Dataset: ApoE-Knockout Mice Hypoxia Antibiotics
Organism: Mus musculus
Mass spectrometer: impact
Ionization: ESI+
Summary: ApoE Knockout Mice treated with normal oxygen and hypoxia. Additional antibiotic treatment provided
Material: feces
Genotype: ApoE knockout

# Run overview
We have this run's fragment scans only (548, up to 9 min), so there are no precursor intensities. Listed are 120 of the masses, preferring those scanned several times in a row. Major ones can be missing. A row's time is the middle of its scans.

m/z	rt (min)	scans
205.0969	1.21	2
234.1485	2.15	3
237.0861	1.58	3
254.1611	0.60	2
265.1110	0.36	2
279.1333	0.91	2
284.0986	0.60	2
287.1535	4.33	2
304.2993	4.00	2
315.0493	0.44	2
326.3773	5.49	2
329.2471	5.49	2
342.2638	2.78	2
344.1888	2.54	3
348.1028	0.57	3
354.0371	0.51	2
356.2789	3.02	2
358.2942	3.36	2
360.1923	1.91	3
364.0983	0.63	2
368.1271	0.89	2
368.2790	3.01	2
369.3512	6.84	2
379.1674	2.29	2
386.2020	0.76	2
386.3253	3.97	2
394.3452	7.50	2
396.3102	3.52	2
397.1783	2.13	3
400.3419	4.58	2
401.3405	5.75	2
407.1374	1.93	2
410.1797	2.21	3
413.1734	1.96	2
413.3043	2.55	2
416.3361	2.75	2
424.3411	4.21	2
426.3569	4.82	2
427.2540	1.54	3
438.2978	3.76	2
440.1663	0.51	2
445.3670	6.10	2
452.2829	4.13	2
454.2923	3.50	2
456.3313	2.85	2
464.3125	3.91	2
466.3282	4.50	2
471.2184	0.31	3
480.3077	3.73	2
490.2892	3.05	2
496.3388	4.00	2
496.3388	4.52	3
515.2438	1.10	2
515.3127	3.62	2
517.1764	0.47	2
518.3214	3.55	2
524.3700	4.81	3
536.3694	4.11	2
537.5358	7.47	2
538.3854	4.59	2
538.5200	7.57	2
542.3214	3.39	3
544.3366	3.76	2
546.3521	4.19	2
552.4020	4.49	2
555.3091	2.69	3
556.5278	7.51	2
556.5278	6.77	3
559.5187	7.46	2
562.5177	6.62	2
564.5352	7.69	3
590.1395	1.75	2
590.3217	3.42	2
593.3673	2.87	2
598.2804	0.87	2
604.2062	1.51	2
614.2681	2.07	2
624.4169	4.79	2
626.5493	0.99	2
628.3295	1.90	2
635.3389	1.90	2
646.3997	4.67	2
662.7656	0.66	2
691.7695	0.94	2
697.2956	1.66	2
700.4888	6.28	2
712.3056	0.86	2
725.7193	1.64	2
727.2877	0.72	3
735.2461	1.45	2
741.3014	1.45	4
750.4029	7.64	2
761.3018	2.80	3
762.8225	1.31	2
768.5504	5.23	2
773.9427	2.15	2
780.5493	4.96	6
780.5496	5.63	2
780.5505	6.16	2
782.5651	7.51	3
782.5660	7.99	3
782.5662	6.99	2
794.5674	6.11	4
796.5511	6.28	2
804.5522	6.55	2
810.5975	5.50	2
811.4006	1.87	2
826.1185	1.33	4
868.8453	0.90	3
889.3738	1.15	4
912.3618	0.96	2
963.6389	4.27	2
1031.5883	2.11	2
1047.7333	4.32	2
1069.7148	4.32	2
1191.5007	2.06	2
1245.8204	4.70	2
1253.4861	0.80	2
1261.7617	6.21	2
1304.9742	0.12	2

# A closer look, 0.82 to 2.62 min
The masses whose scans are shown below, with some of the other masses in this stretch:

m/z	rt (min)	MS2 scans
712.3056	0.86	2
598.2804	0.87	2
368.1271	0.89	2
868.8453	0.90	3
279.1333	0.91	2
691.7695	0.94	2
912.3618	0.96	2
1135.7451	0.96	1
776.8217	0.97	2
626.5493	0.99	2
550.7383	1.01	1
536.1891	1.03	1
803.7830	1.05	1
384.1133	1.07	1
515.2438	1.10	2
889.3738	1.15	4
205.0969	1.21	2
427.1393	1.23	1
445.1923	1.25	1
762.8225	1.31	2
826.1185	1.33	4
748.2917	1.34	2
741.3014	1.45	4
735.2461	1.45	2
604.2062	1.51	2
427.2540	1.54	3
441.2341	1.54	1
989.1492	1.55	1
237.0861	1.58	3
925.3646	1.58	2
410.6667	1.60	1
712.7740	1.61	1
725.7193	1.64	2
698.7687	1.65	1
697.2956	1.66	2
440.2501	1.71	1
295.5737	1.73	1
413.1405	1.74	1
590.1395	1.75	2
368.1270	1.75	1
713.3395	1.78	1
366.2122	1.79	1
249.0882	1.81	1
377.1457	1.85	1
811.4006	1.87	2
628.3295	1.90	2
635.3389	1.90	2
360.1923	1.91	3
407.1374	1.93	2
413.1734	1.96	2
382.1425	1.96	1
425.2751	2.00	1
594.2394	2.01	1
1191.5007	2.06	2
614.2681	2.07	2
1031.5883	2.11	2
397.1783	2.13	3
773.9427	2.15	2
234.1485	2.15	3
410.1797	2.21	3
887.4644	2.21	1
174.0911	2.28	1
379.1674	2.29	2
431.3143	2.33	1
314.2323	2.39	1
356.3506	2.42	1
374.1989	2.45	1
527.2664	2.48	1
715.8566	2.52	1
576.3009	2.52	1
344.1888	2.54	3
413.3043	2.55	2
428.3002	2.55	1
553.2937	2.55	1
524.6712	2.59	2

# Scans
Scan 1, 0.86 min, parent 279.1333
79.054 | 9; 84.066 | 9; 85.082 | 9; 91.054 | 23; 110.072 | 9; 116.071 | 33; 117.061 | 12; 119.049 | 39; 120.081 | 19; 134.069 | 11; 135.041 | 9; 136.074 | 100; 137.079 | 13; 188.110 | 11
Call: Likely formula C14H18N2O4 ([M+H]+, ion C14H19N2O4+). Class: Carboxylic acids and derivatives.
Assigned peaks: 79.054: C6H7+; 91.054: C7H7+; 119.049: C8H7O+; 120.081: C8H10N+; 136.074: C8H10NO+

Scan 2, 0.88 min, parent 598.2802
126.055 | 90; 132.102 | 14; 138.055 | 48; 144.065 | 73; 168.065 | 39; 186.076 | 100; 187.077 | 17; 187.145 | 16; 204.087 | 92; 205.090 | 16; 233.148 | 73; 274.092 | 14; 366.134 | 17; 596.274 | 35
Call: Likely formula C24H43N3O14 ([M+H]+, ion C24H44N3O14+). Class: Organooxygen compounds.
Assigned peaks: 126.055: C6H8NO2+; 132.102: C6H14NO2+; 138.055: C7H8NO2+; 144.065: C6H10NO3+; 168.065: C8H10NO3+; 186.076: C8H12NO4+; 204.087: C8H14NO5+; 233.148: C10H21N2O4+; 274.092: C11H16NO7+; 366.134: C9H24N3O12+
Candidates for C24H43N3O14 [M+H]+, with the chance of each: CCC(C)C(NC(=O)C(N)C(C)OC1OC(CO)C(O)C(OC2OC(CO)C(O)C(O)C2O)C1NC(C)=O)C(=O)O (in silico) 8%; CC(=O)NC1C(OC(C)C(N)C(=O)NC(CC(C)C)C(=O)O)OC(CO)C(O)C1OC1OC(CO)C(O)C(O)C1O (in silico) 4%; none of these 88%

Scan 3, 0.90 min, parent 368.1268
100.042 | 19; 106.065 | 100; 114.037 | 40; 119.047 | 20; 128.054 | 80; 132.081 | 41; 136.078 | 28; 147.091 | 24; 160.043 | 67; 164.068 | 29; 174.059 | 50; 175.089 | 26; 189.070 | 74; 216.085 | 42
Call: Likely formula C16H21N3O5S ([M+H]+, ion C16H22N3O5S+). Class: Carboxylic acids and derivatives.
Assigned peaks: 106.065: C7H8N+; 114.037: C5H8NS+; 119.047: C6H5N3+•; 132.081: C9H10N+; 136.078: C5H14NOS+; 147.091: C9H11N2+; 160.043: C6H10NO2S+; 175.089: C7H15N2OS+; 189.070: C15H9+; 216.085: C9H14NO5+
Candidates for C16H21N3O5S [M+H]+, with the chance of each: CC1(C)SC(C(NC(=O)C(N)c2ccccc2)C(=O)O)NC1C(=O)O 48%; none of these 52%

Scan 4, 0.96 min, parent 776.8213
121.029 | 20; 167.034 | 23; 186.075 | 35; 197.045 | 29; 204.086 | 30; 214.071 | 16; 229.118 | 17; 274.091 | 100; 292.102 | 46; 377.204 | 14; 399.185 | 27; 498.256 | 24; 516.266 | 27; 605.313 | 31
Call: No formula scored well. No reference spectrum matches.

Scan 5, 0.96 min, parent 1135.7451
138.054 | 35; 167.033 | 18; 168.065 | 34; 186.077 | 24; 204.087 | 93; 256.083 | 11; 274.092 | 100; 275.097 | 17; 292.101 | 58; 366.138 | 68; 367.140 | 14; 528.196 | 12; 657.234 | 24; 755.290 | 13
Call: Low-mass fragments fit 168.065 C8H10NO3+. No formula scored well. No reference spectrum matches.

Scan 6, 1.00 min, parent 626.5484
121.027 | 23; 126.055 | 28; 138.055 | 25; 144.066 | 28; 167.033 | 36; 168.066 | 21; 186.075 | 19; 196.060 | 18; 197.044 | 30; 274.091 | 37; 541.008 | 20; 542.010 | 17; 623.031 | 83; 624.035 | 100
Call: Low-mass fragments fit 168.066 C8H10NO3+, 138.055 C7H8NO2+, 126.055 C6H8NO2+. No formula scored well. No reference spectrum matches.

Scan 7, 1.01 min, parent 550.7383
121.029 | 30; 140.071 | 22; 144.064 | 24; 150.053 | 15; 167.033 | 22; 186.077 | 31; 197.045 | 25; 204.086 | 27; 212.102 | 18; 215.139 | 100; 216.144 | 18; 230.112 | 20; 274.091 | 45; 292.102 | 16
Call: No formula scored well. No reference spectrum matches.

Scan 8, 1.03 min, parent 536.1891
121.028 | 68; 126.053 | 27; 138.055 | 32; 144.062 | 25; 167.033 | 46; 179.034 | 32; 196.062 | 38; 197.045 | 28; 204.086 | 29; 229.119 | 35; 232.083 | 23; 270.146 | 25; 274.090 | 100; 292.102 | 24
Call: Low-mass fragments fit 138.055 C7H8NO2+. No formula scored well. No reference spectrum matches.

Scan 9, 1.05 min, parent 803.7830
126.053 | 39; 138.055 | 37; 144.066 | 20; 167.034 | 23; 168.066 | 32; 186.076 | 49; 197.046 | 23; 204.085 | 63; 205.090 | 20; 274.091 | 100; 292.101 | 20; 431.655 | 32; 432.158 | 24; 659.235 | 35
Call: Low-mass fragments fit 138.055 C7H8NO2+. No formula scored well. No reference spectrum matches.

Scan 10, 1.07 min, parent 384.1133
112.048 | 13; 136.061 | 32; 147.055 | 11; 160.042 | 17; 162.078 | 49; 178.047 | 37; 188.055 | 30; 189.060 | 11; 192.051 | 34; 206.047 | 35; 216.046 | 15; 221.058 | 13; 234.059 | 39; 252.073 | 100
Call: [M+H]+ of C14H17N5O8; best candidate, uncertain: S-N6-succinyladenosine, O=C(O)CC(Nc1ncnc2c1ncn2C1OC(CO)C(O)C1O)C(=O)O. Class: Purine nucleosides.
Assigned peaks: 136.061: C5H6N5+; 147.055: C8H7N2O+; 162.078: C7H8N5+; 192.051: C7H6N5O2+; 216.046: C3H10N3O8+; 221.058: C13H7N3O+•; 234.059: C8H12NO7+; 252.073: C9H10N5O4+
Candidates for C14H17N5O8 [M+H]+, with the chance of each: S-N6-succinyladenosine, O=C(O)CC(Nc1ncnc2c1ncn2C1OC(CO)C(O)C1O)C(=O)O 53%; none of these 47%

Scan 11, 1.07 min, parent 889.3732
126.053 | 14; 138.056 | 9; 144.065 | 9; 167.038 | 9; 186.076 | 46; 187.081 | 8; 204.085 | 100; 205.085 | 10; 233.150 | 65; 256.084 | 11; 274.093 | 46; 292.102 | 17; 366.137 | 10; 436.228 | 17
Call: Tentative composition C35H61N4O22+.
Assigned peaks: 126.053: C4H6N4O+•; 144.065: C6H10NO3+; 186.076: C8H12NO4+; 204.085: C8H14NO5+; 205.085: C12H13O3+; 233.150: C10H21N2O4+; 256.084: C14H12N2O3+•; 274.093: C11H16NO7+; 292.102: C11H18NO8+; 436.228: C18H34N3O9+

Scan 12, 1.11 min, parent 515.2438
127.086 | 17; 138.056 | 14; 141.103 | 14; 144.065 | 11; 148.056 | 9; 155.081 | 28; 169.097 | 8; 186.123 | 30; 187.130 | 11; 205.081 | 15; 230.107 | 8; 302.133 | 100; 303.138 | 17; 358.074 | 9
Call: Likely formula C21H34N6O9 ([M+H]+, ion C21H35N6O9+). A better scan would help confirm this.
Assigned peaks: 127.086: C6H11N2O+; 141.103: C7H13N2O+; 144.065: C6H10NO3+; 155.081: C7H11N2O2+; 169.097: C8H13N2O2+; 186.123: C8H16N3O2+; 187.130: C6H15N6O+; 205.081: C7H13N2O5+; 302.133: C12H20N3O6+
Candidates for C21H34N6O9 [M+H]+, with the chance of each: CC(C)C(NC(=O)C(N)CC(N)=O)C(=O)N1CCCC1C(=O)NCC(=O)NC(CCC(=O)O)C(=O)O (in silico) 15%; none of these 85%

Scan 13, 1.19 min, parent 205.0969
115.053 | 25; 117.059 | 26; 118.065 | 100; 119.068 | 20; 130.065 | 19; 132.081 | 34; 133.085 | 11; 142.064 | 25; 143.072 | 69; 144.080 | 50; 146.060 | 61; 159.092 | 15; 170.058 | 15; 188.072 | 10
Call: C11H12N2O2, [M+H]+: Tryptophan or an isomer (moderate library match). NC(Cc1c[nH]c2ccccc12)C(=O)O. Compound class: Indoles and derivatives.
Assigned peaks: 115.053: C9H7+ (C2H6N2O2 lost); 118.065: C8H8N+ (C3H5NO2 lost); 130.065: C9H8N+ (C2H5NO2 lost); 132.081: C9H10N+ (C2H3NO2 lost); 142.064: C10H8N+ (CH5NO2 lost); 143.072: C10H9N+•; 144.080: C10H10N+ (CH3NO2 lost); 146.060: C9H8NO+ (C2H5NO lost); 159.092: C10H11N2+ (CH2O2 lost)

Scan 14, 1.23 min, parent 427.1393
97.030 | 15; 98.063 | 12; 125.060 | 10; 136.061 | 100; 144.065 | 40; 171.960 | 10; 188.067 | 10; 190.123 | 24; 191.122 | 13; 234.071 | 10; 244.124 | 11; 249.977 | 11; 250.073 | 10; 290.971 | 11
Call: Likely formula C16H22N6O6S ([M+H]+, ion C16H23N6O6S+). A better scan would help confirm this.
Assigned peaks: 125.060: C7H9O2+; 144.065: C6H10NO3+; 188.067: C6H10N3O4+; 234.071: C7H12N3O6+; 250.073: C9H16NO5S+
Candidates for C16H22N6O6S [M+H]+, with the chance of each: CC(=O)NC(CCSCC1OC(n2cnc3c(N)ncnc32)C(O)C1O)C(=O)O (in silico) 8%; CC(=O)N(CC1OC(n2cnc3c(N)ncnc32)C(O)C1O)C(CCS)C(=O)O 3%; none of these 89%

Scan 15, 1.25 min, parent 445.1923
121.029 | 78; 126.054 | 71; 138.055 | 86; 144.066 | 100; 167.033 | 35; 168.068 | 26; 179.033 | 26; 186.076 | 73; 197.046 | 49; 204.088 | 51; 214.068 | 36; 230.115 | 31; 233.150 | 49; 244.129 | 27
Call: Low-mass fragments fit 144.066 C6H10NO3+, 138.055 C7H8NO2+. No formula scored well. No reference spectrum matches.

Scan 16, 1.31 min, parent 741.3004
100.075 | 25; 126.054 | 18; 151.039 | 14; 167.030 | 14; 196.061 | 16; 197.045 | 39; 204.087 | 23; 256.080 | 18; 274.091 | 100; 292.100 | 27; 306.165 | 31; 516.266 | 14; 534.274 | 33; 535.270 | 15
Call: Low-mass fragments fit 100.075 C5H10NO+. No formula scored well. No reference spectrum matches.

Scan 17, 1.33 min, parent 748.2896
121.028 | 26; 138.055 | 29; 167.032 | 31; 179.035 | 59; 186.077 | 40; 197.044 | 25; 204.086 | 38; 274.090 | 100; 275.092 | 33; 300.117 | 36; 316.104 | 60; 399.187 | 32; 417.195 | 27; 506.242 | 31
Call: Low-mass fragments fit 138.055 C7H8NO2+. No formula scored well. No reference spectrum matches.

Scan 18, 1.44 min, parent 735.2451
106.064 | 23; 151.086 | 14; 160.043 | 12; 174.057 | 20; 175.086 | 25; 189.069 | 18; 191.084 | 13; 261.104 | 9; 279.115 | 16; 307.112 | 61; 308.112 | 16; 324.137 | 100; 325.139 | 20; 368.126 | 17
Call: Tentative composition C32H43N6O10S2+. Class: Carboxylic acids and derivatives.
Assigned peaks: 106.064: C7H8N+; 151.086: C8H11N2O+; 160.043: C6H10NO2S+; 174.057: C7H12NO2S+; 175.086: C10H11N2O+; 191.084: C7H15N2O2S+

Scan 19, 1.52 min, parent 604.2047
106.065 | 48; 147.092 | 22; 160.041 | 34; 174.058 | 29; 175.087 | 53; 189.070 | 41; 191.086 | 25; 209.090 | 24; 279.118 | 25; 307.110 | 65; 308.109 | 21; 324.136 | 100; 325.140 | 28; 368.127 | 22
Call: Low-mass fragments fit 147.092 C9H11N2+, 106.065 C7H8N+. No formula scored well. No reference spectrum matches.

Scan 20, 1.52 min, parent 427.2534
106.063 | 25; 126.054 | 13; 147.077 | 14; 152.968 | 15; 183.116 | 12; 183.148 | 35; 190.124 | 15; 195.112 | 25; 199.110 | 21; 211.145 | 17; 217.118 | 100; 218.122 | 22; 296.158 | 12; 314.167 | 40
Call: Tentative composition C20H35N4O6+. A better scan would help confirm this.

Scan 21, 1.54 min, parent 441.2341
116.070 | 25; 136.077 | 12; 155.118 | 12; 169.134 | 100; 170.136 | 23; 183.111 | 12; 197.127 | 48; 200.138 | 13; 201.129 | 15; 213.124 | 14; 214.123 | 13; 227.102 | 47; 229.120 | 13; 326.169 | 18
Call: Composition C20H33N4O7+; not identified further. A better scan would help confirm this.
Assigned peaks: 116.070: C5H10NO2+; 155.118: C8H15N2O+; 169.134: C9H17N2O+; 197.127: C10H17N2O2+; 214.123: C14H16NO+; 227.102: C10H15N2O4+; 229.120: C13H15N3O+•; 326.169: C15H24N3O5+

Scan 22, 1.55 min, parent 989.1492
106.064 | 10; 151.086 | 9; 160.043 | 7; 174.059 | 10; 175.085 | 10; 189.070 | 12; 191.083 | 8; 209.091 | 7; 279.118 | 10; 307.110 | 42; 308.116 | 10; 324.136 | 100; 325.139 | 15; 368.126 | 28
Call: Low-mass fragments fit 151.086 C8H11N2O+, 106.064 C7H8N+. No formula scored well. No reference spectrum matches.

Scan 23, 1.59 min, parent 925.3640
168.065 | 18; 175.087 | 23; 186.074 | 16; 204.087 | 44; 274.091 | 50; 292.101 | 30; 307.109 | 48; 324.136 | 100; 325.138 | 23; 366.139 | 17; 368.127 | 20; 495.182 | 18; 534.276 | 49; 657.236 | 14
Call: Low-mass fragments fit 168.065 C8H10NO3+. No formula scored well. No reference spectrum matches.

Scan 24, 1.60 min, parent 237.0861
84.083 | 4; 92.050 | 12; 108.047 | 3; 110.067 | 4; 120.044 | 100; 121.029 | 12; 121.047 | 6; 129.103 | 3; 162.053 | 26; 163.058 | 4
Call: [M+H]+ of C11H12N2O4; best candidate, uncertain: 2-[(4-acetamidobenzoyl)amino]acetic acid, CC(=O)Nc1ccc(C(=O)NCC(=O)O)cc1. Class: Benzene and substituted derivatives. A better scan would help confirm this.
Assigned peaks: 120.044: C7H6NO+; 121.029: C7H5O2+
Candidates for C11H12N2O4 [M+H]+, with the chance of each: 2-[(4-acetamidobenzoyl)amino]acetic acid, CC(=O)Nc1ccc(C(=O)NCC(=O)O)cc1 68%; none of these 32%

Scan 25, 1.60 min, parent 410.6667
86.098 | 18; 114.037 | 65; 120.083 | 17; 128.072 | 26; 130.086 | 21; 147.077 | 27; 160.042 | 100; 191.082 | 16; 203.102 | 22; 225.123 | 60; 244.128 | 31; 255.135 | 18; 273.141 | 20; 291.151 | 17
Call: Low-mass fragments fit 130.086 C6H12NO2+. No formula scored well. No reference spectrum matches.

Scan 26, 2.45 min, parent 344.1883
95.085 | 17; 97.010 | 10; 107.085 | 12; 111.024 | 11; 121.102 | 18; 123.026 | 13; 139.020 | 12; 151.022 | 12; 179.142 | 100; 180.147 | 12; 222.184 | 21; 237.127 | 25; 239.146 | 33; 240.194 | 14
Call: Tentative composition C17H30NO4S+. A better scan would help confirm this.
Assigned peaks: 95.085: C7H11+; 97.010: C5H5S+; 107.085: C8H11+; 121.102: C9H13+; 123.026: C7H7S+; 139.020: C7H7OS+; 179.142: C12H19O+; 222.184: C14H24NO+; 239.146: C14H23OS+
Candidates for C17H29NO4S [M+H]+, with the chance of each: CCC12CC3CC(O)(C1)CC(C(=O)NCCS(=O)(=O)CC)(C3)C2 15%; none of these 85%

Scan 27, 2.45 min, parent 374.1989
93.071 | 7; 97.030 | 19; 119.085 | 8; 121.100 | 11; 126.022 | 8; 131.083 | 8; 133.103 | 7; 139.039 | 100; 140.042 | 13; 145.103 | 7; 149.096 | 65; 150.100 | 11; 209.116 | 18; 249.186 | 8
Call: Low-mass fragments fit 149.096 C10H13O+, 139.039 C7H7O3+, 121.100 C9H13+, 119.085 C9H11+. No formula scored well. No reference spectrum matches.

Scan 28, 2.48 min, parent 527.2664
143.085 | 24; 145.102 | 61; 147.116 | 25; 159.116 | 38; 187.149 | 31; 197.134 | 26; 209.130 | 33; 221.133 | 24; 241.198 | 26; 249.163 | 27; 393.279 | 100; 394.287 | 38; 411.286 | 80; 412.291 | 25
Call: Composition C27H43O8S+; not identified further. A better scan would help confirm this.

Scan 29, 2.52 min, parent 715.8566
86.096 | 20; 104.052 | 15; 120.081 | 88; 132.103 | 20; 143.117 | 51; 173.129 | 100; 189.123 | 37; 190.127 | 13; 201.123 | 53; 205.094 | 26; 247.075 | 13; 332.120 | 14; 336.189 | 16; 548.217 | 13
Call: Low-mass fragments fit 120.081 C8H10N+, 86.096 C5H12N+. Often a marker: 120.081 (phenylalanine immonium), 86.096 (leucine or isoleucine immonium); isomers are possible. No formula scored well. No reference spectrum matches.

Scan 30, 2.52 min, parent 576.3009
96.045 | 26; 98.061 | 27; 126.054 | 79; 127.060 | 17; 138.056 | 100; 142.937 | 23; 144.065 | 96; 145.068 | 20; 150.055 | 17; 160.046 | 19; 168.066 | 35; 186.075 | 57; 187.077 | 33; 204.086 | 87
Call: Tentative composition C27H46NO12+. A better scan would help confirm this.

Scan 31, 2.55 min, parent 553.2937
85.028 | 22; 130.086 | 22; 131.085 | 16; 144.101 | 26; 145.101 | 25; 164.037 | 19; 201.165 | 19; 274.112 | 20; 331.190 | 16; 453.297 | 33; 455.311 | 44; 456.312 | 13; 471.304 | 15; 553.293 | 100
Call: Low-mass fragments fit 145.101 C11H13+, 131.085 C10H11+, 85.028 C4H5O2+. No formula scored well. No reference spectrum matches.

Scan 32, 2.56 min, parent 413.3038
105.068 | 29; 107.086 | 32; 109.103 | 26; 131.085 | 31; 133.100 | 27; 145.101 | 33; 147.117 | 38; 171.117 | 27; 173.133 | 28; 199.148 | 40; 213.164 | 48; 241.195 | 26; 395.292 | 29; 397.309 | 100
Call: Composition C27H41O3+; not identified further. Class: Steroids and steroid derivatives.
Assigned peaks: 107.086: C8H11+; 131.085: C10H11+; 145.101: C11H13+; 147.117: C11H15+; 171.117: C13H15+; 173.133: C13H17+; 199.148: C15H19+; 241.195: C18H25+; 395.292: C27H39O2+ (H2O lost)

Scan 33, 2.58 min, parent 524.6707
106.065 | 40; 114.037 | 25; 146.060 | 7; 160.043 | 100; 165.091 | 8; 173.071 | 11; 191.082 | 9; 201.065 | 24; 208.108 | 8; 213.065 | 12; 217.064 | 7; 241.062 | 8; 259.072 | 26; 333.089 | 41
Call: Low-mass fragments fit 106.065 C7H8N+. No formula scored well. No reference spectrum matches.

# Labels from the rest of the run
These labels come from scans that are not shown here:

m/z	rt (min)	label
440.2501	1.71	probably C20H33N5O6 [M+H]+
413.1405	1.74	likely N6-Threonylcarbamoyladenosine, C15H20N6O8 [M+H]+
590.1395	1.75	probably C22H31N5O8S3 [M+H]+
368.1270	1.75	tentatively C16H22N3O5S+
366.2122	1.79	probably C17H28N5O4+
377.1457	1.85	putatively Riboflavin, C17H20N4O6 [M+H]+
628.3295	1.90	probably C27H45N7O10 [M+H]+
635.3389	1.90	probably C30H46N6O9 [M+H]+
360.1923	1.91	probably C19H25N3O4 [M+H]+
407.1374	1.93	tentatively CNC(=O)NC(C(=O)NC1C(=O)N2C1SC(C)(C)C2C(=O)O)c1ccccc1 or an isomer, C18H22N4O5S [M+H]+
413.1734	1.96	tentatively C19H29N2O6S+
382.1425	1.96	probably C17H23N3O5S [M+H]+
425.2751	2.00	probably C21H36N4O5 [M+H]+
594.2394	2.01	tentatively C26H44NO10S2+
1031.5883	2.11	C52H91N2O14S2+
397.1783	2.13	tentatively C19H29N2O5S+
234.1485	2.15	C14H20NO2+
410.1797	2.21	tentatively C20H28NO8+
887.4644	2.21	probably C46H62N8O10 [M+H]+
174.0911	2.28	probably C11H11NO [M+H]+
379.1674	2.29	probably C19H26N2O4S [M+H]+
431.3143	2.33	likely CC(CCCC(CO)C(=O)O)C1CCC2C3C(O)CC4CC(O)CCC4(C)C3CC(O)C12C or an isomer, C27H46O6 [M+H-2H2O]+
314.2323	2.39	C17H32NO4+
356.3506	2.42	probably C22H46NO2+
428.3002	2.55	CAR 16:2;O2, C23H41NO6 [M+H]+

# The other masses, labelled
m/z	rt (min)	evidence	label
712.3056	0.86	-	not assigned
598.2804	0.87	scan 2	probably C24H43N3O14 [M+H]+
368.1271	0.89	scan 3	probably C16H21N3O5S [M+H]+
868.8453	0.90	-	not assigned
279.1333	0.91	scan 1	probably C14H18N2O4 [M+H]+
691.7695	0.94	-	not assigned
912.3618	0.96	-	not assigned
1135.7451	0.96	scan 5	not assigned
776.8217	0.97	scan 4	not assigned
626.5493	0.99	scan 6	not assigned
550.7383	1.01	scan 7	not assigned
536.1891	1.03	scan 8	not assigned
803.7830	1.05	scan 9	not assigned
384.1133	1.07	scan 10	tentatively S-N6-succinyladenosine, C14H17N5O8 [M+H]+
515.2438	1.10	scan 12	probably C21H34N6O9 [M+H]+
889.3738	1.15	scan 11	tentatively C35H61N4O22+
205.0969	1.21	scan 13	tentatively Tryptophan or an isomer, C11H12N2O2 [M+H]+
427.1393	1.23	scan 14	probably C16H22N6O6S [M+H]+
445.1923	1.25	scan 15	not assigned
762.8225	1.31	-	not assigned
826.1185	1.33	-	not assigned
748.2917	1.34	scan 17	not assigned
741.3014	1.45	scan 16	not assigned
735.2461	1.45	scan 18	tentatively C32H43N6O10S2+
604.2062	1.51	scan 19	not assigned
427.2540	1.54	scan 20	tentatively C20H35N4O6+
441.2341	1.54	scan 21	probably C20H33N4O7+
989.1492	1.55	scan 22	not assigned
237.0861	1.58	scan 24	tentatively 2-[(4-acetamidobenzoyl)amino]acetic acid, C11H12N2O4 [M+H]+
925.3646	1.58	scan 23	not assigned
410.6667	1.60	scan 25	not assigned
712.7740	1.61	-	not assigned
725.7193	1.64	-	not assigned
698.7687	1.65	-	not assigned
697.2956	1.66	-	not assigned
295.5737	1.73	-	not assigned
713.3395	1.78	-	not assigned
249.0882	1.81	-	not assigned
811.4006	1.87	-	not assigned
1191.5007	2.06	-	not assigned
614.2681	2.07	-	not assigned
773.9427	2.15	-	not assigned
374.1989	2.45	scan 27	not assigned
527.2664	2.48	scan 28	probably C27H43O8S+
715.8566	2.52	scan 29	not assigned
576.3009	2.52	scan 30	tentatively C27H46NO12+
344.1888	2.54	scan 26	tentatively C17H30NO4S+
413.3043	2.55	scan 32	C27H41O3+
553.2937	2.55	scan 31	not assigned
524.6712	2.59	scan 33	not assigned